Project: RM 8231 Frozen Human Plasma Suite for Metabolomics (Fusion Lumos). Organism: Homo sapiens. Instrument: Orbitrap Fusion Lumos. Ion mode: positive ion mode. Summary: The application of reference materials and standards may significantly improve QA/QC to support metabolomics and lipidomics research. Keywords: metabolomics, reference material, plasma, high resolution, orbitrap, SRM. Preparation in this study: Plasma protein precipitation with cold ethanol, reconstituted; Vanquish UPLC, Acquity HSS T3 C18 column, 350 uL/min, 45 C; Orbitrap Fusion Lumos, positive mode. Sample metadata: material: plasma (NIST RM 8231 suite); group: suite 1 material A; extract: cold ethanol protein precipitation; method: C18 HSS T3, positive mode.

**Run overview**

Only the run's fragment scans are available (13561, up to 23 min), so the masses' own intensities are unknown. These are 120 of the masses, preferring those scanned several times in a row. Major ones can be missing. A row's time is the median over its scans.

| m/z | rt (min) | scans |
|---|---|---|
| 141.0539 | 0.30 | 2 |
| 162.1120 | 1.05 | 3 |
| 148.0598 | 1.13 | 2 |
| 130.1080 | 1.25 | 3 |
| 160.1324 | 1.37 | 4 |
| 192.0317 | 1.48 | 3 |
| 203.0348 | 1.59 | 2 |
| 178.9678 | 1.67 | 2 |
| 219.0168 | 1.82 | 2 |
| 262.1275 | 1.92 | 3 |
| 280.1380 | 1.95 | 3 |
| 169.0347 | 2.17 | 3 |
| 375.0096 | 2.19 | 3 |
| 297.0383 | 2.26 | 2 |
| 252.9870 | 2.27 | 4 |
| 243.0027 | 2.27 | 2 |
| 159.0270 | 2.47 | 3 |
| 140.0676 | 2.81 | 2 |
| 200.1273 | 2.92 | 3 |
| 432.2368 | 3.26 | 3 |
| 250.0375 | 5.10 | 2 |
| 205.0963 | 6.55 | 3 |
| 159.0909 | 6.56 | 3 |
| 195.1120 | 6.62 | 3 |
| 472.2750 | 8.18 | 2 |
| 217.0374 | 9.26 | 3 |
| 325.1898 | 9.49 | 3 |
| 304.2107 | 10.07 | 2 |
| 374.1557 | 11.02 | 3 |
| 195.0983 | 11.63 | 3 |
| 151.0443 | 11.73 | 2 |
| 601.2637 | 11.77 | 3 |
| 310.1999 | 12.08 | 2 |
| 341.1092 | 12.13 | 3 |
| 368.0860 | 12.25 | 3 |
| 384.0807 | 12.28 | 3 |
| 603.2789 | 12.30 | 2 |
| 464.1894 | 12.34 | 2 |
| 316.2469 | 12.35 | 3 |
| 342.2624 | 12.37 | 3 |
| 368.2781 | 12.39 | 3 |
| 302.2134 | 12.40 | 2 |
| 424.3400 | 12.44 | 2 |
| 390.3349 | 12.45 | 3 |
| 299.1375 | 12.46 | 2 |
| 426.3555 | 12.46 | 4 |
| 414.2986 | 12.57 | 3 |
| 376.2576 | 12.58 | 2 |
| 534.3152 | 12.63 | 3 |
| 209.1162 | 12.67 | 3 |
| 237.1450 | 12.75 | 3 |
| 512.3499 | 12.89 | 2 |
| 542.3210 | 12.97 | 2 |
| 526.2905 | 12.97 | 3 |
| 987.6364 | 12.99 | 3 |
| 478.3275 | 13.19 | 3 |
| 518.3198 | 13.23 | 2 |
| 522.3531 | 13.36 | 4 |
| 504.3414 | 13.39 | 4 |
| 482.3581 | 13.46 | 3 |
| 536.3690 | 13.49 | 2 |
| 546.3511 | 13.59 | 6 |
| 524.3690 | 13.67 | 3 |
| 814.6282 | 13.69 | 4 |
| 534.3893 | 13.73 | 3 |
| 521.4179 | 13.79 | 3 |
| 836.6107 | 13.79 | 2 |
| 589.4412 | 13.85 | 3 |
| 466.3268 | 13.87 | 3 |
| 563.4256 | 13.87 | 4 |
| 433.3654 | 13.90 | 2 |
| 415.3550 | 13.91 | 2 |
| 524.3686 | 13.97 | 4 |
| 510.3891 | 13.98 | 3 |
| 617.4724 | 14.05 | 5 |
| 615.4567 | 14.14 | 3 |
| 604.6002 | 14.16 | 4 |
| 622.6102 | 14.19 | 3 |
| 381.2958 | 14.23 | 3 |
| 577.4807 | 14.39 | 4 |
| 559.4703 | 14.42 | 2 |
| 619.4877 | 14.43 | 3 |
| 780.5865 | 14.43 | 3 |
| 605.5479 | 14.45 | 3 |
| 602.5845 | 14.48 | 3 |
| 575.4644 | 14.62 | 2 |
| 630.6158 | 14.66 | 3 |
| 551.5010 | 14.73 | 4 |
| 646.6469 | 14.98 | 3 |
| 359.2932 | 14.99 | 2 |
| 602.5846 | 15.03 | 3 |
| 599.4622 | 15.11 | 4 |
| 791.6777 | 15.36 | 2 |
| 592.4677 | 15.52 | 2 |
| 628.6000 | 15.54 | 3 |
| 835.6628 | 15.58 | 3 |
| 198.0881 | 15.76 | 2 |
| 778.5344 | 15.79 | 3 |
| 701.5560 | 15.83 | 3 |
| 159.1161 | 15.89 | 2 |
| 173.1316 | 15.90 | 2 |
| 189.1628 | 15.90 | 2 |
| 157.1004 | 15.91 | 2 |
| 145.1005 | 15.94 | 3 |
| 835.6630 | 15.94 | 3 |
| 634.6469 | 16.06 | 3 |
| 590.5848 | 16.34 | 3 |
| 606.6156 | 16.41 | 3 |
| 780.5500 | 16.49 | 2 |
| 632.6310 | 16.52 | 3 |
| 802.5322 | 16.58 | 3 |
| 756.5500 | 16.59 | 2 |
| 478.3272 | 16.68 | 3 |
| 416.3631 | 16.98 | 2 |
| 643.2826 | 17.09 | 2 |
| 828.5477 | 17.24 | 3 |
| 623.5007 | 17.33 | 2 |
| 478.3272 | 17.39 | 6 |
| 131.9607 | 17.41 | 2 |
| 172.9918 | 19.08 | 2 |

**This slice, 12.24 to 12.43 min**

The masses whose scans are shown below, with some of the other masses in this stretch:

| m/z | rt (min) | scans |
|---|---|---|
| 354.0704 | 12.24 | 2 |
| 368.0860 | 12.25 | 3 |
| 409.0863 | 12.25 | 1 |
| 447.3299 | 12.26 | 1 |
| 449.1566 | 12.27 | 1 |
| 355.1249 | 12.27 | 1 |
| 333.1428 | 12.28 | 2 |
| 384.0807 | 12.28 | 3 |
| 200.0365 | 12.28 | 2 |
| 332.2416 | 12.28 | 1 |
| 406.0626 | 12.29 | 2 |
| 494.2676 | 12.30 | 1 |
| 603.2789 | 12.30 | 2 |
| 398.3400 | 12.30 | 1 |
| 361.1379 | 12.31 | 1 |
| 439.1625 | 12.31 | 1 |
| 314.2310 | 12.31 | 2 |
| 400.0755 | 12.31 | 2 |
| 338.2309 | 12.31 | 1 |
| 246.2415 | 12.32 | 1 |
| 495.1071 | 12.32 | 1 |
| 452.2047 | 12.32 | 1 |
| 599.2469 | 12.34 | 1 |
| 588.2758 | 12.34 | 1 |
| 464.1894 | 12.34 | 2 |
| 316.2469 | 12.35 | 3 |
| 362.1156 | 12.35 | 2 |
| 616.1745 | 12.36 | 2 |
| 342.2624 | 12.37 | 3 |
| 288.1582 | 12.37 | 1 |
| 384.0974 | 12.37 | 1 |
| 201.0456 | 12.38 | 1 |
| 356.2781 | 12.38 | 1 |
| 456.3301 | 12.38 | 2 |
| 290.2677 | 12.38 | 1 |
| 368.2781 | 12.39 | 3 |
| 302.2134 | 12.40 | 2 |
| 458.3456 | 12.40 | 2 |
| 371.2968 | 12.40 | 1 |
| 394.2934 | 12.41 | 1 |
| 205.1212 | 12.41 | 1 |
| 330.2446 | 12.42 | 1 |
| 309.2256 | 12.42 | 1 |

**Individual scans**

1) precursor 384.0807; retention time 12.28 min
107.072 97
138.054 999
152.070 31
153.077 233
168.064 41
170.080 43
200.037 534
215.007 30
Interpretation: C16H15F2N3O4S, seen as [M+H]+. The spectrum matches Pantoprazole, COc1ccnc(C[S+]([O-])c2nc3cc(OC(F)F)ccc3[nH]2)c1OC (MSI level 2). Belongs to Benzimidazoles.
Peak formulas, by exact mass: m/z 153.077 C8H11NO2+•; m/z 138.054 C7H8NO2+

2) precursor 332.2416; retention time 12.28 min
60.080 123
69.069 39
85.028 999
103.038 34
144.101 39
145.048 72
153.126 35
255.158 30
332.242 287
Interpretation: CAR 10:0;O, C17H33NO5, [M+H]+; acylcarnitine by its class-specific fragments. The places of the oxygens and of any double bond are not determined.
Peak formulas, by exact mass: m/z 332.242 precursor; m/z 145.048 C6H9O4+; m/z 85.028 C4H5O2+; m/z 60.080 C3H10N+

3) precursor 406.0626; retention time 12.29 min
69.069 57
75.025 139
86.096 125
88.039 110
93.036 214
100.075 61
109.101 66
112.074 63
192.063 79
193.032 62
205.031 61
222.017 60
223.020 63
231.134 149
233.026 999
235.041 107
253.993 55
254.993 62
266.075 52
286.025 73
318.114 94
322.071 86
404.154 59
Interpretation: Appears at about the same time as scan 1, and the two masses fit one molecule, C16H15F2N3O4S, as [M+H]+ there and [M+Na]+ here. Tentatively Pantoprazole, COc1ccnc(CS(=O)c2nc3cc(OC(F)F)ccc3[nH]2)c1OC (C16H15F2N3O4S, [M+Na]+). (p = 0.60). Likely class: Benzimidazoles. A better scan would help confirm this.
Possible structures for C16H15F2N3O4S [M+Na]+ (probability): Pantoprazole, COc1ccnc(CS(=O)c2nc3cc(OC(F)F)ccc3[nH]2)c1OC, p=0.60; COc1ccnc(CS(=O)c2nc3ccc(C(O)(F)F)cc3[nH]2)c1OC, p=0.09; COc1ccnc(CS(=O)c2nc3c(F)c(OC)ccc3n2F)c1OC, p=0.04; COc1cnc(CS(=O)c2nc3ccc(OC(F)F)cc3[nH]2)cc1OC, p=0.03; something else, p=0.24
Peak formulas, by exact mass: m/z 266.075 C12H13FN3OS+; m/z 193.032 C7H10FO3S+; m/z 112.074 C6H10NO+; m/z 109.101 C8H13+; m/z 100.075 C5H10NO+; m/z 93.036 C3H9OS+; m/z 88.039 C3H6NO2+; m/z 86.096 C5H12N+; m/z 75.025 C3H7S+; m/z 69.069 C5H9+

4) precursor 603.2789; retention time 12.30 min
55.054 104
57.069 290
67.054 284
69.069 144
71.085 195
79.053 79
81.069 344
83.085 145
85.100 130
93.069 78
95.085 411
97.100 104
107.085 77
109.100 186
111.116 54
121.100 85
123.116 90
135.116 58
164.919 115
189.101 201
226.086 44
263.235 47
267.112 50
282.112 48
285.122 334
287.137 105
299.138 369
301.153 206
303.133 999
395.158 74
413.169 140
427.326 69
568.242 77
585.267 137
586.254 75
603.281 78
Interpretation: Likely formula C33H38N4O7 ([M+H]+, ion C33H39N4O7+). (p = 0.89).
Possible structures for C33H38N4O7 [M+H]+ (probability): CCC1=C(C)C(=CC2=NC(=Cc3[nH]c(C=C4NC(=O)C(C)=C4CCO)c(C)c3CCC(=O)O)C(CCC(=O)O)=C2C)NC1=O, p=0.10; something else, p=0.90
Peak formulas, by exact mass: m/z 603.281 precursor; m/z 585.267 C33H37N4O6+ loss of H2O; m/z 568.242 C33H34N3O6+ loss of H2O + NH3; m/z 413.169 C22H25N2O6+; m/z 395.158 C22H23N2O5+; m/z 303.133 C16H19N2O4+; m/z 301.153 C17H21N2O3+; m/z 299.138 C17H19N2O3+; m/z 287.137 C16H19N2O3+; m/z 285.122 C16H17N2O3+; m/z 267.112 C16H15N2O2+; m/z 263.235 C18H31O+; m/z 189.101 C11H13N2O+; m/z 135.116 C10H15+; m/z 123.116 C9H15+; m/z 121.100 C9H13+; m/z 111.116 C8H15+; m/z 109.100 C8H13+; m/z 107.085 C8H11+; m/z 97.100 C7H13+; m/z 95.085 C7H11+; m/z 93.069 C7H9+; m/z 85.100 C6H13+; m/z 83.085 C6H11+; m/z 81.069 C6H9+; m/z 79.053 C6H7+; m/z 71.085 C5H11+; m/z 69.069 C5H9+; m/z 67.054 C5H7+; m/z 57.069 C4H9+; m/z 55.054 C4H7+

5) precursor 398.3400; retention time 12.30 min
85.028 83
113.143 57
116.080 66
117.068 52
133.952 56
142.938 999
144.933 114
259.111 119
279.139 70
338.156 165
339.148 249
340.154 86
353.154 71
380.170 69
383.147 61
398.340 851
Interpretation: Small ions: 117.068 C9H9+, 85.028 C4H5O2+.

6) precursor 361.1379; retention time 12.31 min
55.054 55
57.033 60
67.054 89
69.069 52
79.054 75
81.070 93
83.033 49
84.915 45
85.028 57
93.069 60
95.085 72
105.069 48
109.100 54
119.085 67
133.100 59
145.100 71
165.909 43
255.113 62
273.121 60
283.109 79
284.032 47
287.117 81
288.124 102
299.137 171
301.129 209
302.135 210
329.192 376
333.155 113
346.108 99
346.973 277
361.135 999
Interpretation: Small ions: 145.100 C11H13+, 133.100 C10H13+, 119.085 C9H11+, 109.100 C8H13+, 105.069 C8H9+, 95.085 C7H11+, 93.069 C7H9+, 85.028 C4H5O2+, 81.070 C6H9+, 79.054 C6H7+, 69.069 C5H9+, 67.054 C5H7+, 57.033 C3H5O+, 55.054 C4H7+.

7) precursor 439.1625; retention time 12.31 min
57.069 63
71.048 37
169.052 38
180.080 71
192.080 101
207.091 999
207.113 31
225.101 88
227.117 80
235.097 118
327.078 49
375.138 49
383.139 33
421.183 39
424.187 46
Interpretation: [M+H]+ of C22H23ClN6O2; a weak lead is CC(O)CCc1nc(Cl)c(CO)n1Cc1ccc(-c2ccccc2-c2nn[nH]n2)cc1 or something close to it. (p = 0.52).
Possible structures for C22H23ClN6O2 [M+H]+ (probability): CC(O)CCc1nc(Cl)c(CO)n1Cc1ccc(-c2ccccc2-c2nn[nH]n2)cc1, p=0.41; CCCC(O)c1nc(Cl)c(CO)n1Cc1ccc(-c2ccccc2-c2nn[nH]n2)cc1, p=0.06; something else, p=0.53
Peak formulas, by exact mass: m/z 235.097 C14H11N4+; m/z 227.117 C14H15N2O+; m/z 225.101 C14H13N2O+; m/z 207.091 C14H11N2+; m/z 192.080 C14H10N+; m/z 180.080 C13H10N+; m/z 57.069 C4H9+

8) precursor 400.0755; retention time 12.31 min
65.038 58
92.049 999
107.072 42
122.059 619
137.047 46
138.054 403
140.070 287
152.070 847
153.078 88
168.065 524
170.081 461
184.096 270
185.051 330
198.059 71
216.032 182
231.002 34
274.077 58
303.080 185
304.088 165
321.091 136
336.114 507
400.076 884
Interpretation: [M+H]+ of C16H15F2N3O5S, probably COc1ccnc(CS(=O)(=O)c2nc3ccc(OC(F)F)cc3[nH]2)c1OC. (p = 0.81). Likely class: Benzimidazoles.
Possible structures for C16H15F2N3O5S [M+H]+ (probability): COc1ccnc(CS(=O)(=O)c2nc3ccc(OC(F)F)cc3[nH]2)c1OC, p=0.81; something else, p=0.19
Peak formulas, by exact mass: m/z 400.076 precursor; m/z 336.114 C16H16F2N3O3+ loss of O2S; m/z 321.091 C15H16FN3O2S+•; m/z 304.088 C15H12F2N3O2+ loss of CH4O3S; m/z 303.080 C15H14FN3OS+•; m/z 274.077 C14H10F2N3O+; m/z 185.051 C8H7F2N2O+

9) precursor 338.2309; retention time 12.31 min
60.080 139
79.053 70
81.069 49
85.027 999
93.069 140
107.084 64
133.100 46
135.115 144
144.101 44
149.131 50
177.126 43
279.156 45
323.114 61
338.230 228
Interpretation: Level 3: CAR 12:3 | C19H31NO4 | [M+H]+.
Peak formulas, by exact mass: m/z 338.230 precursor; m/z 279.156 C16H23O4+ loss of C3H9N; m/z 177.126 C12H17O+; m/z 149.131 C11H17+; m/z 144.101 C7H14NO2+; m/z 135.115 C10H15+; m/z 133.100 C10H13+; m/z 107.084 C8H11+; m/z 93.069 C7H9+; m/z 85.027 C4H5O2+; m/z 81.069 C6H9+; m/z 79.053 C6H7+; m/z 60.080 C3H10N+

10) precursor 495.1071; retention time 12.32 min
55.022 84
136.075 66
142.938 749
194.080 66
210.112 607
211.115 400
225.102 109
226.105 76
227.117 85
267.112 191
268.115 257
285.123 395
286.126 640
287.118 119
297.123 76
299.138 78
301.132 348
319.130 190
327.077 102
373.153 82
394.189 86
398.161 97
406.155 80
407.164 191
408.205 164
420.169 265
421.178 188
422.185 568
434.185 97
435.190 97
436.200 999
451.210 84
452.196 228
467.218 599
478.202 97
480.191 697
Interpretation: Small ions: 136.075 C8H10NO+.

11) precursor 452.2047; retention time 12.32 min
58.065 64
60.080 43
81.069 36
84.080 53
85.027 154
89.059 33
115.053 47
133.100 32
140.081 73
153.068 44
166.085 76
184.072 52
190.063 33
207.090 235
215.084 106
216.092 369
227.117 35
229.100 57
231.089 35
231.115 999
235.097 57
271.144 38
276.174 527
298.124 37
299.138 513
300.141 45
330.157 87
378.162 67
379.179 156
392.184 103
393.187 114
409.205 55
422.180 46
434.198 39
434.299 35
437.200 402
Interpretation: Losses from the precursor: C2H4O2 to 392.184, C6H8O6 to 276.174. Small ions: 166.085 C9H12NO2+, 140.081 C6H10N3O+, 85.027 C4H5O2+, 84.080 C5H10N+, 58.065 C3H8N+.

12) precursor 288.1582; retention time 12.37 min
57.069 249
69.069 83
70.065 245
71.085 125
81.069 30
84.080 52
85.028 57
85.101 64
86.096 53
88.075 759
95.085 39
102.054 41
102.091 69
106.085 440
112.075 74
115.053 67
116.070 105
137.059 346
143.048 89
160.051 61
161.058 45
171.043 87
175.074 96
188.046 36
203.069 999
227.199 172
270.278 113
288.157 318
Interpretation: [M+H]+ of C17H21NO3; probably Feruperin, COc1cc(C=CC=CC(=O)N2CCCCC2)ccc1O or a near isomer. A better scan would help confirm this. (p = 0.71).
Possible structures for C17H21NO3 [M+H]+ (probability): Feruperin, COc1cc(C=CC=CC(=O)N2CCCCC2)ccc1O, p=0.43; COc1cc(C=CC=CC(=O)NCC=C(C)C)ccc1O, p=0.03; something else, p=0.54
Peak formulas, by exact mass: m/z 288.157 precursor; m/z 203.069 C12H11O3+ loss of C5H11N; m/z 175.074 C11H11O2+; m/z 171.043 C11H7O2+; m/z 161.058 C10H9O2+; m/z 143.048 C10H7O+; m/z 137.059 C8H9O2+; m/z 116.070 C5H10NO2+; m/z 115.053 C9H7+; m/z 112.075 C6H10NO+; m/z 106.085 C4H12NO2+; m/z 102.091 C5H12NO+; m/z 102.054 C4H8NO2+; m/z 88.075 C4H10NO+; m/z 86.096 C5H12N+; m/z 85.101 C6H13+; m/z 85.028 C4H5O2+; m/z 84.080 C5H10N+; m/z 71.085 C5H11+; m/z 70.065 C4H8N+; m/z 69.069 C5H9+; m/z 57.069 C4H9+

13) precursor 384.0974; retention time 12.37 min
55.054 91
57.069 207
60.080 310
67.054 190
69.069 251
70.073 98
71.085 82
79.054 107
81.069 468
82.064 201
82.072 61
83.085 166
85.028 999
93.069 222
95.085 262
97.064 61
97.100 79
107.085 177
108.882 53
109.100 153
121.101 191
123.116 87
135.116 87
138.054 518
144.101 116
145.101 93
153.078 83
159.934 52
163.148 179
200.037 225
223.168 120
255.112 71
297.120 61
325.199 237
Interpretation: [M+Na]+ of C17H19N3O4S, probably Omeprazole sulfone, COc1ccc2nc(S(=O)(=O)Cc3ncc(C)c(OC)c3C)[nH]c2c1. (p = 0.88). Likely class: Benzimidazoles. This ion alone may not settle the call.
Peak formulas, by exact mass: m/z 297.120 C17H17N2O3+ loss of H2NNaOS; m/z 200.037 C8H10NO3S+; m/z 144.101 C7H14NO2+; m/z 138.054 C7H8NO2+; m/z 135.116 C10H15+; m/z 123.116 C9H15+; m/z 121.101 C9H13+; m/z 109.100 C8H13+; m/z 107.085 C8H11+; m/z 97.100 C7H13+; m/z 97.064 C6H9O+; m/z 95.085 C7H11+; m/z 93.069 C7H9+; m/z 85.028 C4H5O2+; m/z 83.085 C6H11+; m/z 82.064 C5H8N+; m/z 81.069 C6H9+; m/z 79.054 C6H7+; m/z 71.085 C5H11+; m/z 69.069 C5H9+; m/z 67.054 C5H7+; m/z 60.080 C3H10N+; m/z 57.069 C4H9+; m/z 55.054 C4H7+

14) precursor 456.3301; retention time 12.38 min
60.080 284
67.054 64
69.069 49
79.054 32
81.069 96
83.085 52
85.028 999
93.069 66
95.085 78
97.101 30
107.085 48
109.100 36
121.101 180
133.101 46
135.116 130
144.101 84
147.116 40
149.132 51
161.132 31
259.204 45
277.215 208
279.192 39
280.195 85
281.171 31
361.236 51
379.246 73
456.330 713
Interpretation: [M+H]+ of CAR 18:2;O2, C25H45NO6 (rule-based lipid annotation).
Peak formulas, by exact mass: m/z 456.330 precursor; m/z 379.246 C22H35O5+; m/z 361.236 C22H33O4+; m/z 277.215 C18H29O2+; m/z 149.132 C11H17+; m/z 144.101 C7H14NO2+; m/z 135.116 C10H15+; m/z 133.101 C10H13+; m/z 121.101 C9H13+; m/z 107.085 C8H11+; m/z 95.085 C7H11+; m/z 93.069 C7H9+; m/z 85.028 C4H5O2+; m/z 83.085 C6H11+; m/z 81.069 C6H9+; m/z 69.069 C5H9+; m/z 67.054 C5H7+; m/z 60.080 C3H10N+

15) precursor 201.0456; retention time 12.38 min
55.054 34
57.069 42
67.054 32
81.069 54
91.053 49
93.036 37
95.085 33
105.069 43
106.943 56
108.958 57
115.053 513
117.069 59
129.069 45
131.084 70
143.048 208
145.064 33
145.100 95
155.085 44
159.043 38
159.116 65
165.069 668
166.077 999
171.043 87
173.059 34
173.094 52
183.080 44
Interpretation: Ion formula C13H10Cl+; adduct and structure open. (p = 0.97).
Peak formulas, by exact mass: m/z 166.077 C13H10+•; m/z 165.069 C13H9+ loss of HCl; m/z 129.069 C10H9+ loss of C3HCl; m/z 117.069 C9H9+ loss of C4HCl; m/z 115.053 C9H7+ loss of C4H3Cl; m/z 91.053 C7H7+

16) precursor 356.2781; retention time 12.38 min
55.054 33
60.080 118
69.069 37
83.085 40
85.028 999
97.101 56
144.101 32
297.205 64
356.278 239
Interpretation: Fragments are those of a acylcarnitine. Mass fits CAR 13:1, C20H37NO4, as [M+H]+.
Peak formulas, by exact mass: m/z 356.278 precursor; m/z 297.205 C17H29O4+ loss of C3H9N; m/z 97.101 C7H13+; m/z 85.028 C4H5O2+; m/z 60.080 C3H10N+

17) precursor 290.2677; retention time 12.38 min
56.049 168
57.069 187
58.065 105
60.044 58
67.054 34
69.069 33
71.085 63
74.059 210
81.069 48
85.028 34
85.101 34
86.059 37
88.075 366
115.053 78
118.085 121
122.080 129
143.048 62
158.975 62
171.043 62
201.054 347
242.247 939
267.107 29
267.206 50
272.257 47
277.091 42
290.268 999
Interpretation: Ion formula C16H36NO3+; adduct and structure open. (p = 0.99). Likely class: Organonitrogen compounds.
Possible structures for C16H35NO3 [M+H]+ (probability): N,N-bis(2-hydroxyethyl)dodecan-1-amine oxide, CCCCCCCCCCCC[N+]([O-])(CCO)CCO, p=0.52; something else, p=0.48
Peak formulas, by exact mass: m/z 290.268 precursor; m/z 272.257 C16H34NO2+ loss of H2O; m/z 242.247 C15H32NO+ loss of CH4O2; m/z 122.080 C4H12NO3+; m/z 118.085 C5H12NO2+; m/z 88.075 C4H10NO+; m/z 81.069 C6H9+; m/z 74.059 C3H8NO+; m/z 71.085 C5H11+; m/z 60.044 C2H6NO+; m/z 58.065 C3H8N+; m/z 57.069 C4H9+; m/z 56.049 C3H6N+

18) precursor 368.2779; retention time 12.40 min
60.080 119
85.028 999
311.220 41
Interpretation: Ion formula C21H38NO4+; adduct and structure open. (p = 0.99). Likely class: Fatty Acyls.
Peak formulas, by exact mass: m/z 311.220 C18H31O4+ loss of C3H7N; m/z 85.028 C4H5O2+; m/z 60.080 C3H10N+

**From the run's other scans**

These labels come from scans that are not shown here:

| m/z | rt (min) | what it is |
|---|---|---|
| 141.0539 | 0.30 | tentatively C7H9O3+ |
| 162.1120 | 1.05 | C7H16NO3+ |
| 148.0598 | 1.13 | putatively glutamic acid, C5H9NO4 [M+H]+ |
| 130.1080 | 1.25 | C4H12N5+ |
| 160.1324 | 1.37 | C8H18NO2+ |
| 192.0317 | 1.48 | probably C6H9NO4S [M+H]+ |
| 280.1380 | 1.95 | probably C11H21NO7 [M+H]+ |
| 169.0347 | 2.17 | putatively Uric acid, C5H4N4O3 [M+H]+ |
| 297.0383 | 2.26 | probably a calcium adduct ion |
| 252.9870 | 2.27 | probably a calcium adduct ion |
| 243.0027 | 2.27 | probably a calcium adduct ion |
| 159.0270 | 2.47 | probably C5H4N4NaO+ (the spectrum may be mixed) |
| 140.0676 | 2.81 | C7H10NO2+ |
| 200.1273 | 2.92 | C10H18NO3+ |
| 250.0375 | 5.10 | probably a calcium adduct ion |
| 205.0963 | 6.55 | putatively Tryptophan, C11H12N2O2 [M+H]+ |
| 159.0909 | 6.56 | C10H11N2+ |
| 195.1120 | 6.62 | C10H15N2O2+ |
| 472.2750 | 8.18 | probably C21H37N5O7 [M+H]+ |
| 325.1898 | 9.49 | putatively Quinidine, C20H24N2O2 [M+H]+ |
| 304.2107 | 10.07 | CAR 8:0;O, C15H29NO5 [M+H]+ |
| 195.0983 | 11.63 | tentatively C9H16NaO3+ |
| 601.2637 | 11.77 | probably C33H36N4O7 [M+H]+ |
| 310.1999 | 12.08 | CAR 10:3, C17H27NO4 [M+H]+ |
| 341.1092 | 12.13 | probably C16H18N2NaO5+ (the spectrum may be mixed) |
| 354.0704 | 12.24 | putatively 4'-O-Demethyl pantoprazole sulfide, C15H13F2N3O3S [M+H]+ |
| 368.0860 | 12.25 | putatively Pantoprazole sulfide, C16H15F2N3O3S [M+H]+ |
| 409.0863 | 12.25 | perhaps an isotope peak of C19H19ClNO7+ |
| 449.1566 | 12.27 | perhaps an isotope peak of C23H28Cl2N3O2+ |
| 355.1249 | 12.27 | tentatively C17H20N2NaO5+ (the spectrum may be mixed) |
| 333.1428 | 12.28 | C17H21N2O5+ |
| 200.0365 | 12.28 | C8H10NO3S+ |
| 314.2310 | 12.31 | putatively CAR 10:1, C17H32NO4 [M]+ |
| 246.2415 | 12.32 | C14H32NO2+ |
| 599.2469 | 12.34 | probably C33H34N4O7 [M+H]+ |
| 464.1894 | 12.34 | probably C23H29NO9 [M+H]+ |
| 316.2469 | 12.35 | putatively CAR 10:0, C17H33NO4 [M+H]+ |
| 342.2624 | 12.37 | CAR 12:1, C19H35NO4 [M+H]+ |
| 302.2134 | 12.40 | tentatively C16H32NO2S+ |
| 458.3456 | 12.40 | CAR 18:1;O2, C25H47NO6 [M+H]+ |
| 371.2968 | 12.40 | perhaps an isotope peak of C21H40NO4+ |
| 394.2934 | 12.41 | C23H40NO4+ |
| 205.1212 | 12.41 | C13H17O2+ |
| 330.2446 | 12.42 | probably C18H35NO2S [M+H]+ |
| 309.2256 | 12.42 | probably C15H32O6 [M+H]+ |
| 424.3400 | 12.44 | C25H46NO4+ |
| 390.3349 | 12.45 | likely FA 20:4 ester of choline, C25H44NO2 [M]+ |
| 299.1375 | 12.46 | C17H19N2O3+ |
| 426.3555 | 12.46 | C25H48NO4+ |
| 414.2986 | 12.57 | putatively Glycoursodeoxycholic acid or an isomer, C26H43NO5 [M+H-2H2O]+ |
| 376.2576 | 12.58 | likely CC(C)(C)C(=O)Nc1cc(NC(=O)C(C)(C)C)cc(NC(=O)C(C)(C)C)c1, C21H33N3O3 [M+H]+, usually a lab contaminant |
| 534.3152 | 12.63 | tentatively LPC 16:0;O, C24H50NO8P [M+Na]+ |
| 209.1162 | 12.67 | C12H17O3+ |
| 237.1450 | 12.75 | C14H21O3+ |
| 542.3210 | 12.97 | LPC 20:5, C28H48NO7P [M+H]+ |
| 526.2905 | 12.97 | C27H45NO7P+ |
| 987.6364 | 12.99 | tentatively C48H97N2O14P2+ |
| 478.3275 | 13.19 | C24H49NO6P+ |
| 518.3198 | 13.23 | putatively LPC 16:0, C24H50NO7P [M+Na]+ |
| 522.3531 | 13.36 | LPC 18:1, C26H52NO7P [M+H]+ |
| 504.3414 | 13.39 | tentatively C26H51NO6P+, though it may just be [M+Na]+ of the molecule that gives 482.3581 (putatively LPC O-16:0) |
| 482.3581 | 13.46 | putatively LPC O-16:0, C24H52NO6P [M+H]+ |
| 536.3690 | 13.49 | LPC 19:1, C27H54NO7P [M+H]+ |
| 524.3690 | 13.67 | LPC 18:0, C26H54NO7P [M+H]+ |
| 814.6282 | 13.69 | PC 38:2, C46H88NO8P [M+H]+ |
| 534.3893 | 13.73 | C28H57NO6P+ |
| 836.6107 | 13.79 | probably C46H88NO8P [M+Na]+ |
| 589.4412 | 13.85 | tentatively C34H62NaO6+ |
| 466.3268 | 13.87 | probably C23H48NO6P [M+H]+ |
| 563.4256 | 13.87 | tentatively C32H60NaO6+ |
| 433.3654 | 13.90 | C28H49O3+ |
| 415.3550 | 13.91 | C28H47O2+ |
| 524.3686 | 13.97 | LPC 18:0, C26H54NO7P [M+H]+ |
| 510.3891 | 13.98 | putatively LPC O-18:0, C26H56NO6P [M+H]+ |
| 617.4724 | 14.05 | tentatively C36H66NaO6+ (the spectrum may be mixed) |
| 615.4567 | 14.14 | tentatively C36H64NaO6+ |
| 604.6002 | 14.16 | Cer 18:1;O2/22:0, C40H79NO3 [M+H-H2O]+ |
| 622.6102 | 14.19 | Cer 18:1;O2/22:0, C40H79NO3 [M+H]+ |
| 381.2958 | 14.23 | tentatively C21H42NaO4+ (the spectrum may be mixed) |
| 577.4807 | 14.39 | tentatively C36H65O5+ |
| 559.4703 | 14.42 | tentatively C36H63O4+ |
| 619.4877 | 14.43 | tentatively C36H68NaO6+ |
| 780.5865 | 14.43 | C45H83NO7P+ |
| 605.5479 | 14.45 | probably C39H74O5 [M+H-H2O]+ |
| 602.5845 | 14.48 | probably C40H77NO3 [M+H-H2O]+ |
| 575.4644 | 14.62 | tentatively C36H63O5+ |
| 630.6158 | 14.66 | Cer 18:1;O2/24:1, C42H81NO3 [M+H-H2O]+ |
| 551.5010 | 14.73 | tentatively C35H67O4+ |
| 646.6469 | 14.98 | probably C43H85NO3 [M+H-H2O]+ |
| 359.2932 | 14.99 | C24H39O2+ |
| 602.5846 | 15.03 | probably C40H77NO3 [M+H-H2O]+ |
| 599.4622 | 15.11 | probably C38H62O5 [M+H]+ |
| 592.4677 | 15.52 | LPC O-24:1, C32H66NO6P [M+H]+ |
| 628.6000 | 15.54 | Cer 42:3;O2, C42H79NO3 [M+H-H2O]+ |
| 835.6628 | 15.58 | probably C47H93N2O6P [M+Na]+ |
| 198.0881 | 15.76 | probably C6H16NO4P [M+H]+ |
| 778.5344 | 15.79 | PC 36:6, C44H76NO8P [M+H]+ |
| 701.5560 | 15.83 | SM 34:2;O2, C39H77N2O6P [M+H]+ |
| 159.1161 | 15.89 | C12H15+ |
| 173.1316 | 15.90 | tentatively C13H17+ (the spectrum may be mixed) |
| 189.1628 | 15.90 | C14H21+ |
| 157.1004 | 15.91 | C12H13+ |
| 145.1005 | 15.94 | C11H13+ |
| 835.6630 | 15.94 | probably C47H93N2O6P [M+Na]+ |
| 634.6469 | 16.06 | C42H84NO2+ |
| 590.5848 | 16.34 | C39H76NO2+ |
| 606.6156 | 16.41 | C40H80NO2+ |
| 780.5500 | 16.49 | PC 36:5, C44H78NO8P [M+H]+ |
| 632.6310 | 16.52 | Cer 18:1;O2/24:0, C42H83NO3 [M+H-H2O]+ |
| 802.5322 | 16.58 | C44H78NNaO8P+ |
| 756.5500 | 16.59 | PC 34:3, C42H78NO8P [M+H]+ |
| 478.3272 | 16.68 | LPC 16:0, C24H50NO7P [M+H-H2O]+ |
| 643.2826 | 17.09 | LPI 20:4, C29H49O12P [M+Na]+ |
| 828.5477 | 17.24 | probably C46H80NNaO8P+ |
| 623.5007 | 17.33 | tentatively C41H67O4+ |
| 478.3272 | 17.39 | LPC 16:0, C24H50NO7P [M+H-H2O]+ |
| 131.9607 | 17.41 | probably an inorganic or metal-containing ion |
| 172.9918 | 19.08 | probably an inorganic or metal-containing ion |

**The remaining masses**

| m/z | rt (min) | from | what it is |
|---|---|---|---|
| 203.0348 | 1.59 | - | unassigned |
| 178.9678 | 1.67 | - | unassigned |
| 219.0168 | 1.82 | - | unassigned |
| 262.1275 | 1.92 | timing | probably [M+H-H2O]+ of the molecule that gives 280.1380 (C11H21NO7) |
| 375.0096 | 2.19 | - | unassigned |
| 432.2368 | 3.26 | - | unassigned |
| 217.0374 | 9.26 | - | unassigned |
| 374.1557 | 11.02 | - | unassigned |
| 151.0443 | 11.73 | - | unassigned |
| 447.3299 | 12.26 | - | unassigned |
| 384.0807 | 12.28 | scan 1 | putatively Pantoprazole, C16H15F2N3O4S [M+H]+ |
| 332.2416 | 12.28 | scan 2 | CAR 10:0;O, C17H33NO5 [M+H]+ |
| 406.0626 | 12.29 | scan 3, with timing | probably [M+Na]+ of the molecule that gives 384.0807 (putatively Pantoprazole) |
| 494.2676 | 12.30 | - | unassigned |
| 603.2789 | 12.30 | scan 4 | probably C33H38N4O7 [M+H]+ |
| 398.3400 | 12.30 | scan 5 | unassigned |
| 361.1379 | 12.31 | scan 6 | unassigned |
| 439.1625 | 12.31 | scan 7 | tentatively CC(O)CCc1nc(Cl)c(CO)n1Cc1ccc(-c2ccccc2-c2nn[nH]n2)cc1 or an isomer, C22H23ClN6O2 [M+H]+ |
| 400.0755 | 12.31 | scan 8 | likely COc1ccnc(CS(=O)(=O)c2nc3ccc(OC(F)F)cc3[nH]2)c1OC, C16H15F2N3O5S [M+H]+ |
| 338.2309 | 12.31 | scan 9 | CAR 12:3, C19H31NO4 [M+H]+ |
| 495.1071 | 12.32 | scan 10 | unassigned |
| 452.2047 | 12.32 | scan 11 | unassigned |
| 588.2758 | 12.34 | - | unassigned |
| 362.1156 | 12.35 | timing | probably [M+H]+ of the molecule that gives 384.0974 (likely Omeprazole sulfone) |
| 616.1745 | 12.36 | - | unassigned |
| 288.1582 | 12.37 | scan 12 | likely Feruperin or an isomer, C17H21NO3 [M+H]+ |
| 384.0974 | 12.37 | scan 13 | likely Omeprazole sulfone, C17H19N3O4S [M+Na]+ |
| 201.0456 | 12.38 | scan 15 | C13H10Cl+ |
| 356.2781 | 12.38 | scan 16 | CAR 13:1, C20H37NO4 [M+H]+ |
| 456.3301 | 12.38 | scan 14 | CAR 18:2;O2, C25H45NO6 [M+H]+ |
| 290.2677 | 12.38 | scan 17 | C16H36NO3+ |
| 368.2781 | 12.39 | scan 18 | C21H38NO4+ |
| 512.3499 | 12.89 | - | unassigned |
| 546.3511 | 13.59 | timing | probably [M+Na]+ of the molecule that gives 524.3690 (LPC 18:0) |
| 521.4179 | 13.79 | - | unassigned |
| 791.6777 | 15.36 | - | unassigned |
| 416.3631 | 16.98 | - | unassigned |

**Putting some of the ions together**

- At 1.95 min, 2 masses probably come from one molecule, C11H21NO7: 280.1380 [M+H]+ and 262.1275 [M+H-H2O]+.
- At 12.28 min, 2 masses probably come from one molecule, putatively Pantoprazole (C16H15F2N3O4S): 384.0807 [M+H]+ and 406.0626 [M+Na]+.
- At 12.37 min, 2 masses probably come from one molecule, likely Omeprazole sulfone (C17H19N3O4S): 384.0974 [M+Na]+ and 362.1156 [M+H]+.
- At 13.67 min, 2 masses probably come from one molecule, LPC 18:0 (C26H54NO7P): 524.3690 [M+H]+ and 546.3511 [M+Na]+.